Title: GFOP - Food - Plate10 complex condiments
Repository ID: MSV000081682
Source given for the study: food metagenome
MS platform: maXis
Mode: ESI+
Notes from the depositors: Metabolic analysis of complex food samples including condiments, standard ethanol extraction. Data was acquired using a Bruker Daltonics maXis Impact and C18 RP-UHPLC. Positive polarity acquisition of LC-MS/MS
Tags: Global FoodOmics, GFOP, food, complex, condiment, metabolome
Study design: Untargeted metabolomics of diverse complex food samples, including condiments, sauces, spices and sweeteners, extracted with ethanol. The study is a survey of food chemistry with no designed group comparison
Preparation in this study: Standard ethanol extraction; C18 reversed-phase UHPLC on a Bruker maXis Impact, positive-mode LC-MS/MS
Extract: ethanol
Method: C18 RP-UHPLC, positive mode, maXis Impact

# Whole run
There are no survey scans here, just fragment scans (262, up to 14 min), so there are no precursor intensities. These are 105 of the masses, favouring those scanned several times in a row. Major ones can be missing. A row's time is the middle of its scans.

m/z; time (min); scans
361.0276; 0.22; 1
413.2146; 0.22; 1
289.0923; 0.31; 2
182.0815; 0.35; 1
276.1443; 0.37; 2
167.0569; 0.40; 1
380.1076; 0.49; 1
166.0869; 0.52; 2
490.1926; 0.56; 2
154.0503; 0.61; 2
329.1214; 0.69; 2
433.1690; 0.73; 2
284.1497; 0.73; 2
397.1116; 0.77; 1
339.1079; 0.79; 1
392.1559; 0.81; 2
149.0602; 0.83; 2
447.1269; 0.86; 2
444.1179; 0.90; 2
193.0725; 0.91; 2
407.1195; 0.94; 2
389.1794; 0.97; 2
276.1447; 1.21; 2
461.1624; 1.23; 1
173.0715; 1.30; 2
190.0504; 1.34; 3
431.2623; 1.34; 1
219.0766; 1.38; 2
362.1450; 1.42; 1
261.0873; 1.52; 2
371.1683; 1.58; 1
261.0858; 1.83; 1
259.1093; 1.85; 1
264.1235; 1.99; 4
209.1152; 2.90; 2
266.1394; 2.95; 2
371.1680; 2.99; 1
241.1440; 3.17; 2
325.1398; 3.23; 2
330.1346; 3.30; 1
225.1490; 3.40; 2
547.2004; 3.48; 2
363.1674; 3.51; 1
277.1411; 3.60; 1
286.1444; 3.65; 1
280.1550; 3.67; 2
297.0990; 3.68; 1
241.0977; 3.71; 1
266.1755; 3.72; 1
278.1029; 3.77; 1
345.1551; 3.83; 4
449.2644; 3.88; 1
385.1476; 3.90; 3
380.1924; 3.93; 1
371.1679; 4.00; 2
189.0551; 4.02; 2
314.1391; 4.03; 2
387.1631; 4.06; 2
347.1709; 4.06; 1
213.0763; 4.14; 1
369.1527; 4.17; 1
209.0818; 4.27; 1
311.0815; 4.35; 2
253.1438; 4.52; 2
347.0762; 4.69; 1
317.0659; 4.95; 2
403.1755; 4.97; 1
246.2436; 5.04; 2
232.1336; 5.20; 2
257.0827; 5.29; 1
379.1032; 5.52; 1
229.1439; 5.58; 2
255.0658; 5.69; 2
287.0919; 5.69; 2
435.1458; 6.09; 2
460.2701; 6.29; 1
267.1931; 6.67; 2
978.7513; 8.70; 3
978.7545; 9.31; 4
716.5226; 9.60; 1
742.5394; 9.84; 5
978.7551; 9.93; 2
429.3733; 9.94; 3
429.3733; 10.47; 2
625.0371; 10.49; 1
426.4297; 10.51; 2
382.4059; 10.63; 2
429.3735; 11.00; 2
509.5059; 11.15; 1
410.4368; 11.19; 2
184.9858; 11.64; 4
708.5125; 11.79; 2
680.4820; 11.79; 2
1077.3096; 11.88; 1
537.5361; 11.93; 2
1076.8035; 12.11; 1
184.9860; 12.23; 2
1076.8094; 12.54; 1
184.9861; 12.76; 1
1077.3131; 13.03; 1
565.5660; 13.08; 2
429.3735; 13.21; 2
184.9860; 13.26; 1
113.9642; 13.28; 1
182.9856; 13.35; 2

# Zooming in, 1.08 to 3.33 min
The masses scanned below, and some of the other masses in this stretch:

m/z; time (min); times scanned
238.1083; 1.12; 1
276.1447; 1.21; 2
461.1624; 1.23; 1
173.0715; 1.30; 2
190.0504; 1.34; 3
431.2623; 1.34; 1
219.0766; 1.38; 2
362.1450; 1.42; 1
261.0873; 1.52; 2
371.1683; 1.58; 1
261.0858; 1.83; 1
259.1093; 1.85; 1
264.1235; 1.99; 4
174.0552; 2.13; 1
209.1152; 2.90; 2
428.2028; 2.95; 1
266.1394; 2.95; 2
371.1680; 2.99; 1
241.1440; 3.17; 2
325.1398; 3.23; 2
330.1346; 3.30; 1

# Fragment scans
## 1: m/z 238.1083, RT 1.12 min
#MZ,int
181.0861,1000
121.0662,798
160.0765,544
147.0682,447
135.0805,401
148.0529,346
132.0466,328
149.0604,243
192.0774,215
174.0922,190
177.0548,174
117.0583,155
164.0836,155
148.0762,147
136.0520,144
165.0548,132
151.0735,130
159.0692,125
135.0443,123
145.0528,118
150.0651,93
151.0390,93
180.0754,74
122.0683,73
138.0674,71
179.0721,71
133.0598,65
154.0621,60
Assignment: Likely formula C12H15NO4 ([M+H]+, ion C12H16NO4+). (p = 0.81).
Annotated peaks: 117.0583: C8H7N+•; 135.0443: C8H7O2+ (loss of C4H9NO2); 135.0805: C9H11O+ (loss of C3H5NO3); 136.0520: C8H8O2+•; 145.0528: C9H7NO+•; 147.0682: C9H9NO+•; 148.0529: C9H8O2+•; 148.0762: C9H10NO+ (loss of C3H6O3); 149.0604: C9H9O2+ (loss of C3H7NO2); 151.0390: C8H7O3+ (loss of C4H9NO); 159.0692: C10H9NO+•; 160.0765: C10H10NO+ (loss of C2H6O3); 164.0836: C10H12O2+•; 165.0548: C9H9O3+ (loss of C3H7NO); 174.0922: C11H12NO+ (loss of CH2O2 + H2O); 177.0548: C10H9O3+ (loss of C2H7NO); 181.0861: C10H13O3+ (loss of C2H3NO)

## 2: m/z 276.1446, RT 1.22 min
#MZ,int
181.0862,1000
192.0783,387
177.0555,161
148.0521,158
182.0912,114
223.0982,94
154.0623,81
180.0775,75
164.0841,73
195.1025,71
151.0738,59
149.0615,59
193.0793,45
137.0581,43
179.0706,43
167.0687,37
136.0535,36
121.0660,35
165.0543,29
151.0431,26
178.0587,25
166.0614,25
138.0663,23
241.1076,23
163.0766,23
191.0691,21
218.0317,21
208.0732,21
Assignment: Likely formula C12H18O6 ([M+NH4]+, ion C12H22NO6+). (p = 0.99).
Annotated peaks: 148.0521: C9H8O2+•; 177.0555: C10H9O3+; 179.0706: C10H11O3+; 181.0862: C10H13O3+; 192.0783: C11H12O3+•; 195.1025: C11H15O3+
Structure candidates for C12H18O6 [M+NH4]+, most likely first: 0.35 1-(3,4,5-trimethoxyphenyl)propane-1,2,3-triol, COc1cc(C(O)C(O)CO)cc(OC)c1OC; 0.65 not listed

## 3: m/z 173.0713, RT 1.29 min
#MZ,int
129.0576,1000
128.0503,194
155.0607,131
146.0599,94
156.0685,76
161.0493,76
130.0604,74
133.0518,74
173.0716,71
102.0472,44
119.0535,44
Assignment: Likely formula C10H8N2O ([M+H]+, ion C10H9N2O+). (p = 0.98).
Annotated peaks: 128.0503: C9H6N+ (loss of CH3NO); 129.0576: C9H7N+•; 146.0599: C9H8NO+ (loss of HCN); 155.0607: C10H7N2+ (loss of H2O); 173.0716: C10H9N2O+ (precursor)
Structure candidates for C10H8N2O [M+H]+, most likely first: 0.09 4-quinolylaldoxime, ON=Cc1ccnc2ccccc12; 0.06 N-(quinolin-6-ylmethylidene)hydroxylamine, ON=Cc1ccc2ncccc2c1; 0.85 not listed

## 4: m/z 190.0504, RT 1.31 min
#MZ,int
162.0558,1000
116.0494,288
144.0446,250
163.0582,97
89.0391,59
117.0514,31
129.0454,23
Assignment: [M+H]+ of C10H7NO3, probably Kynurenic acid, O=C(O)c1cc(=O)c2ccccc2[nH]1. (p = 0.79). Likely class: Quinolines and derivatives.
Annotated peaks: 89.0391: C7H5+ (loss of C3H3NO3); 116.0494: C8H6N+ (loss of C2H2O3); 144.0446: C9H6NO+ (loss of CH2O2); 162.0558: C9H8NO2+ (loss of CO)
Structure candidates for C10H7NO3 [M+H]+, most likely first: 0.79 Kynurenic acid, O=C(O)c1cc(=O)c2ccccc2[nH]1; 0.05 8-hydroxy-2-quinolinecarboxylic acid, O=C(O)c1ccc2cccc(O)c2n1; 0.16 not listed

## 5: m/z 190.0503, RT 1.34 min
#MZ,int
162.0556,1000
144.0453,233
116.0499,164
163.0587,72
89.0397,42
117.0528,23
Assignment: Level 2: Kynurenic acid | C10H7NO3 | [M+H]+ | c1c(C(=O)O)[nH]c2ccccc2c1=O The isomer 1-oxo-1,2-dihydroisoquinoline-3-carboxylic acid (O=C(O)c1cc2ccccc2c(=O)[nH]1) fits about as well.
Annotated peaks: 89.0397: C7H5+ (loss of C3H3NO3); 116.0499: C8H6N+ (loss of C2H2O3); 144.0453: C9H6NO+ (loss of CH2O2); 162.0556: C9H8NO2+ (loss of CO)

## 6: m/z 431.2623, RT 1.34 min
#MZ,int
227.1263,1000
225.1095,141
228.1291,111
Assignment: Composition C20H40NaO8+; not identified further. (p = 0.91).
Annotated peaks: 225.1095: C10H18NaO4+; 227.1263: C10H20NaO4+

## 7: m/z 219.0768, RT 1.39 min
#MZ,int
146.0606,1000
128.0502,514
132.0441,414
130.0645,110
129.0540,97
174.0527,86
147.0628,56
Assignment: Likely formula C11H10N2O3 ([M+H]+, ion C11H11N2O3+). (p = 0.86).
Annotated peaks: 128.0502: C9H6N+ (loss of C2H5NO3); 132.0441: C8H6NO+ (loss of C3H5NO2); 146.0606: C9H8NO+ (loss of C2H3NO2)

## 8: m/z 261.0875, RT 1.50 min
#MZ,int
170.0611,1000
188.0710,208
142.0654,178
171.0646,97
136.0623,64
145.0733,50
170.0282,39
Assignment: Tentatively O=C(O)C1Cc2c([nH]c3ccccc23)C(C(=O)O)N1 (C13H12N2O4, [M+H]+). (p = 0.59).
Annotated peaks: 142.0654: C10H8N+ (loss of C3H5NO4); 170.0611: C11H8NO+ (loss of C2H5NO3); 188.0710: C11H10NO2+ (loss of C2H3NO2)
Structure candidates for C13H12N2O4 [M+H]+, most likely first: 0.59 O=C(O)C1Cc2c([nH]c3ccccc23)C(C(=O)O)N1; 0.41 not listed

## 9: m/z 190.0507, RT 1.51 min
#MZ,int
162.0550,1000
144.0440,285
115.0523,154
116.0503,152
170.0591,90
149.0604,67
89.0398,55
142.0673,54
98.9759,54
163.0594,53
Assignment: [M+H]+ of C10H7NO3, probably Kynurenic acid, O=C(O)c1cc(=O)c2ccccc2[nH]1. (p = 0.77). Likely class: Quinolines and derivatives.
Annotated peaks: 89.0398: C7H5+ (loss of C3H3NO3); 116.0503: C8H6N+ (loss of C2H2O3); 144.0440: C9H6NO+ (loss of CH2O2); 162.0550: C9H8NO2+ (loss of CO)
Structure candidates for C10H7NO3 [M+H]+, most likely first: 0.77 Kynurenic acid, O=C(O)c1cc(=O)c2ccccc2[nH]1; 0.05 8-hydroxy-2-quinolinecarboxylic acid, O=C(O)c1ccc2cccc(O)c2n1; 0.18 not listed

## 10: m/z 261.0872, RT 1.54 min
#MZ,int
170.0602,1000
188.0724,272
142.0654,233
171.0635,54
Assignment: Tentatively O=C(O)C1Cc2c([nH]c3ccccc23)C(C(=O)O)N1 (C13H12N2O4, [M+H]+). (p = 0.59).
Annotated peaks: 142.0654: C10H8N+ (loss of C3H5NO4); 170.0602: C11H8NO+ (loss of C2H5NO3)
Structure candidates for C13H12N2O4 [M+H]+, most likely first: 0.59 O=C(O)C1Cc2c([nH]c3ccccc23)C(C(=O)O)N1; 0.41 not listed

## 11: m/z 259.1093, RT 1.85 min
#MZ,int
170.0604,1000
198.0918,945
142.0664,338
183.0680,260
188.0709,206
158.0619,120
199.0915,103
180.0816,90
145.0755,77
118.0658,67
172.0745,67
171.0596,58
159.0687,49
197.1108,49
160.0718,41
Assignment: Likely formula C14H14N2O3 ([M+H]+, ion C14H15N2O3+). (p = 0.83).
Annotated peaks: 118.0658: C8H8N+ (loss of C6H7NO3); 142.0664: C10H8N+ (loss of C4H7NO3); 145.0755: C9H9N2+ (loss of C5H6O3); 170.0604: C11H8NO+ (loss of C3H7NO2); 180.0816: C13H10N+ (loss of CH5NO3); 183.0680: C12H9NO+•; 188.0709: C11H10NO2+ (loss of C3H5NO); 198.0918: C13H12NO+ (loss of CH3NO2)

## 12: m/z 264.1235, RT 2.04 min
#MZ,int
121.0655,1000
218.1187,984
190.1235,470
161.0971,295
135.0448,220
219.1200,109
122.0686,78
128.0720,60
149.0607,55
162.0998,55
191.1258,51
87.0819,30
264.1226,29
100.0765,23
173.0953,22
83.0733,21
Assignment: Likely formula C14H17NO4 ([M+H]+, ion C14H18NO4+). (p = 0.99). Likely class: Organooxygen compounds.
Annotated peaks: 121.0655: C8H9O+ (loss of C6H9NO3); 135.0448: C8H7O2+ (loss of C6H11NO2); 149.0607: C9H9O2+ (loss of C5H9NO2); 161.0971: C11H13O+ (loss of C3H5NO3); 190.1235: C12H16NO+ (loss of C2H2O3); 218.1187: C13H16NO2+ (loss of CH2O2); 264.1226: C14H18NO4+ (precursor)
Structure candidates for C14H17NO4 [M+H]+, most likely first: 0.14 COc1ccc(C(=O)CN2CCCC2C(=O)O)cc1 (in silico); 0.04 COc1cccc(C(=O)CN2CCCC2C(=O)O)c1 (in silico); 0.82 not listed

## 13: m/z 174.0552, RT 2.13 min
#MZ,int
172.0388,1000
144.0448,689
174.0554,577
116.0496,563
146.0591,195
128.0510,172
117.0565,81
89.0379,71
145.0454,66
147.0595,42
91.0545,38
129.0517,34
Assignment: Ion formula probably C10H8NO2+. This spectrum alone may not be enough to confirm it.

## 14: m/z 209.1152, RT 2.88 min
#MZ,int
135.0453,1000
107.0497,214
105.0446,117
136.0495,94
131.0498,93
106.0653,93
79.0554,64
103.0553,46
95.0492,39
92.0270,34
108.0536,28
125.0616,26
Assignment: No confident match or formula.

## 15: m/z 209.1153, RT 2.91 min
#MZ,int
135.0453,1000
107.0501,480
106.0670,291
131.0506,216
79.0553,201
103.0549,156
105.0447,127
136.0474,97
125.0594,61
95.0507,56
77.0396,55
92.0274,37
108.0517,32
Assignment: Not annotated.

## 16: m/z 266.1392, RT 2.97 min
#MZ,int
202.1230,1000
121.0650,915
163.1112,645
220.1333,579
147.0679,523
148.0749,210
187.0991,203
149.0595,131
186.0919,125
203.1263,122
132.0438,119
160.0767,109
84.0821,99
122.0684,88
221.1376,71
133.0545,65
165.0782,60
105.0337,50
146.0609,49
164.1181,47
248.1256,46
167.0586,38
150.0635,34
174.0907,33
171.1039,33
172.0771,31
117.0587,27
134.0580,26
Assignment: Composition C14H20NO4+; not identified further. (p = 1.00).
Annotated peaks: 105.0337: C7H5O+ (loss of C7H15NO3); 121.0650: C8H9O+ (loss of C6H11NO3); 146.0609: C9H8NO+ (loss of C5H12O3); 147.0679: C9H9NO+•; 149.0595: C9H9O2+ (loss of C5H11NO2); 160.0767: C10H10NO+ (loss of C4H10O3); 163.1112: C11H15O+ (loss of C3H5NO3); 186.0919: C12H12NO+; 187.0991: C12H13NO+•; 202.1230: C13H16NO+ (loss of CH2O2 + H2O); 220.1333: C13H18NO2+ (loss of CH2O2)

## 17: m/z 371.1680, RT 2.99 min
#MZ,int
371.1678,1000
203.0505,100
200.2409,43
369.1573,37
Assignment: Ion formula probably C16H28NaO8+.

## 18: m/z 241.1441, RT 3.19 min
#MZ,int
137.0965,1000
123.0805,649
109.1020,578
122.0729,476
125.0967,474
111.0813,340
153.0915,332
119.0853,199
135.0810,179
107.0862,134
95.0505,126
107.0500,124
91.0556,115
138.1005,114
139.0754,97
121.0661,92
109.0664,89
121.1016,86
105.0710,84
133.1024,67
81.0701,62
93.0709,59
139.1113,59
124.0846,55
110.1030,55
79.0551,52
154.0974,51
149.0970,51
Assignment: Likely formula C13H20O4 ([M+H]+, ion C13H21O4+). (p = 0.98).
Annotated peaks: 79.0551: C6H7+ (loss of C7H14O4); 81.0701: C6H9+ (loss of C7H12O4); 93.0709: C7H9+ (loss of C6H12O4); 105.0710: C8H9+ (loss of C5H12O4); 107.0500: C7H7O+ (loss of C6H14O3); 107.0862: C8H11+ (loss of C5H10O4); 109.1020: C8H13+ (loss of C5H8O4); 111.0813: C7H11O+ (loss of C6H10O3); 119.0853: C9H11+ (loss of C4H10O4); 121.0661: C8H9O+ (loss of C5H12O3); 121.1016: C9H13+ (loss of C4H8O4); 122.0729: C8H10O+•; 123.0805: C8H11O+ (loss of C5H10O3); 125.0967: C8H13O+ (loss of C5H8O3); 133.1024: C10H13+ (loss of C3H8O4); 135.0810: C9H11O+ (loss of C4H10O3); 137.0965: C9H13O+ (loss of C4H8O3); 139.0754: C8H11O2+ (loss of C5H10O2); 139.1113: C9H15O+ (loss of C4H6O3); 149.0970: C10H13O+ (loss of C3H8O3); 153.0915: C9H13O2+ (loss of C4H8O2)

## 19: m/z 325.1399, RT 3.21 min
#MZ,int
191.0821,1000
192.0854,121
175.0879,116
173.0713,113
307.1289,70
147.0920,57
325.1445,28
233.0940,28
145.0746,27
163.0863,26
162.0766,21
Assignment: [M+H]+ of C15H20N2O6, probably Quinoxalinedione + 2Methyl +, Cc1cc2[nH]c(=O)c(=O)n(CC(O)C(O)C(O)CO)c2cc1C. (p = 0.79). Likely class: Diazanaphthalenes.
Annotated peaks: 147.0920: C9H11N2+ (loss of C6H10O6); 173.0713: C10H9N2O+ (loss of C5H12O5); 175.0879: C10H11N2O+ (loss of C5H10O5); 191.0821: C10H11N2O2+ (piece *n1c(=O)c(=O)[nH]c2cc(C)c(C)cc21); 307.1289: C15H19N2O5+ (loss of H2O)
Structure candidates for C15H20N2O6 [M+H]+, most likely first: 0.79 Quinoxalinedione + 2Methyl +, Cc1cc2[nH]c(=O)c(=O)n(CC(O)C(O)C(O)CO)c2cc1C; 0.05 Cc1cc2[nH]c(=O)c(=O)[nH]c2c(CC(O)C(O)C(O)CO)c1C; 0.16 not listed

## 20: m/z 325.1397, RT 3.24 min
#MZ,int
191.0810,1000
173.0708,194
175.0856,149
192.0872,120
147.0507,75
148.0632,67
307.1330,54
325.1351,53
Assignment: Ion formula probably C15H21N2O6+. This spectrum alone may not be enough to confirm it.

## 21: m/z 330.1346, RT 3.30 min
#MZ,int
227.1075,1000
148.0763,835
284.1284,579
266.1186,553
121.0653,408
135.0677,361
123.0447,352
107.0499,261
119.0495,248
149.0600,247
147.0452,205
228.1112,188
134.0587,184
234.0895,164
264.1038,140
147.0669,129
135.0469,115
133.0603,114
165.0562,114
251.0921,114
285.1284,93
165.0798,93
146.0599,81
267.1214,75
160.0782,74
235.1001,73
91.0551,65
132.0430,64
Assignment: Likely formula C18H19NO5 ([M+H]+, ion C18H20NO5+). (p = 0.97).
Annotated peaks: 91.0551: C7H7+; 107.0499: C7H7O+; 119.0495: C8H7O+; 121.0653: C8H9O+; 123.0447: C7H7O2+; 135.0677: C8H9NO+•; 146.0599: C9H8NO+ (loss of C9H12O4); 147.0452: C9H7O2+ (loss of C9H13NO3); 148.0763: C9H10NO+ (loss of C9H10O4); 149.0600: C9H9O2+ (loss of C9H11NO3); 227.1075: C15H15O2+ (loss of C3H5NO3); 234.0895: C13H14O4+•; 251.0921: C13H15O5+ (loss of C5H5N); 266.1186: C17H16NO2+ (loss of CH2O2 + H2O); 284.1284: C17H18NO3+ (loss of CH2O2)

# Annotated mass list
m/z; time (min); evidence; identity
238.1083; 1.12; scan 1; probably C12H15NO4 [M+H]+
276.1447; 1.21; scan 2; probably C12H18O6 [M+NH4]+
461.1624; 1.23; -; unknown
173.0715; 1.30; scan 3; probably C10H8N2O [M+H]+
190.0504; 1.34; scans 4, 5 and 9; likely Kynurenic acid, C10H7NO3 [M+H]+
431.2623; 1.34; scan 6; C20H40NaO8+
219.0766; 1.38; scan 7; probably C11H10N2O3 [M+H]+
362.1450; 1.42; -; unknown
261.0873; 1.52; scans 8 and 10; tentatively O=C(O)C1Cc2c([nH]c3ccccc23)C(C(=O)O)N1, C13H12N2O4 [M+H]+
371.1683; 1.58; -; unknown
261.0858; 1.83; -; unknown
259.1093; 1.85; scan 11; probably C14H14N2O3 [M+H]+
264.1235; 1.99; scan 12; probably C14H17NO4 [M+H]+
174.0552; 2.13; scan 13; tentatively C10H8NO2+
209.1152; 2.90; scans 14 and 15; unknown
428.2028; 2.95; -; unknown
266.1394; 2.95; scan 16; C14H20NO4+
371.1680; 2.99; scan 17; tentatively C16H28NaO8+
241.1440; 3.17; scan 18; probably C13H20O4 [M+H]+
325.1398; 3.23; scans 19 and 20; likely Quinoxalinedione + 2Methyl +, C15H20N2O6 [M+H]+
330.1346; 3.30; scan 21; probably C18H19NO5 [M+H]+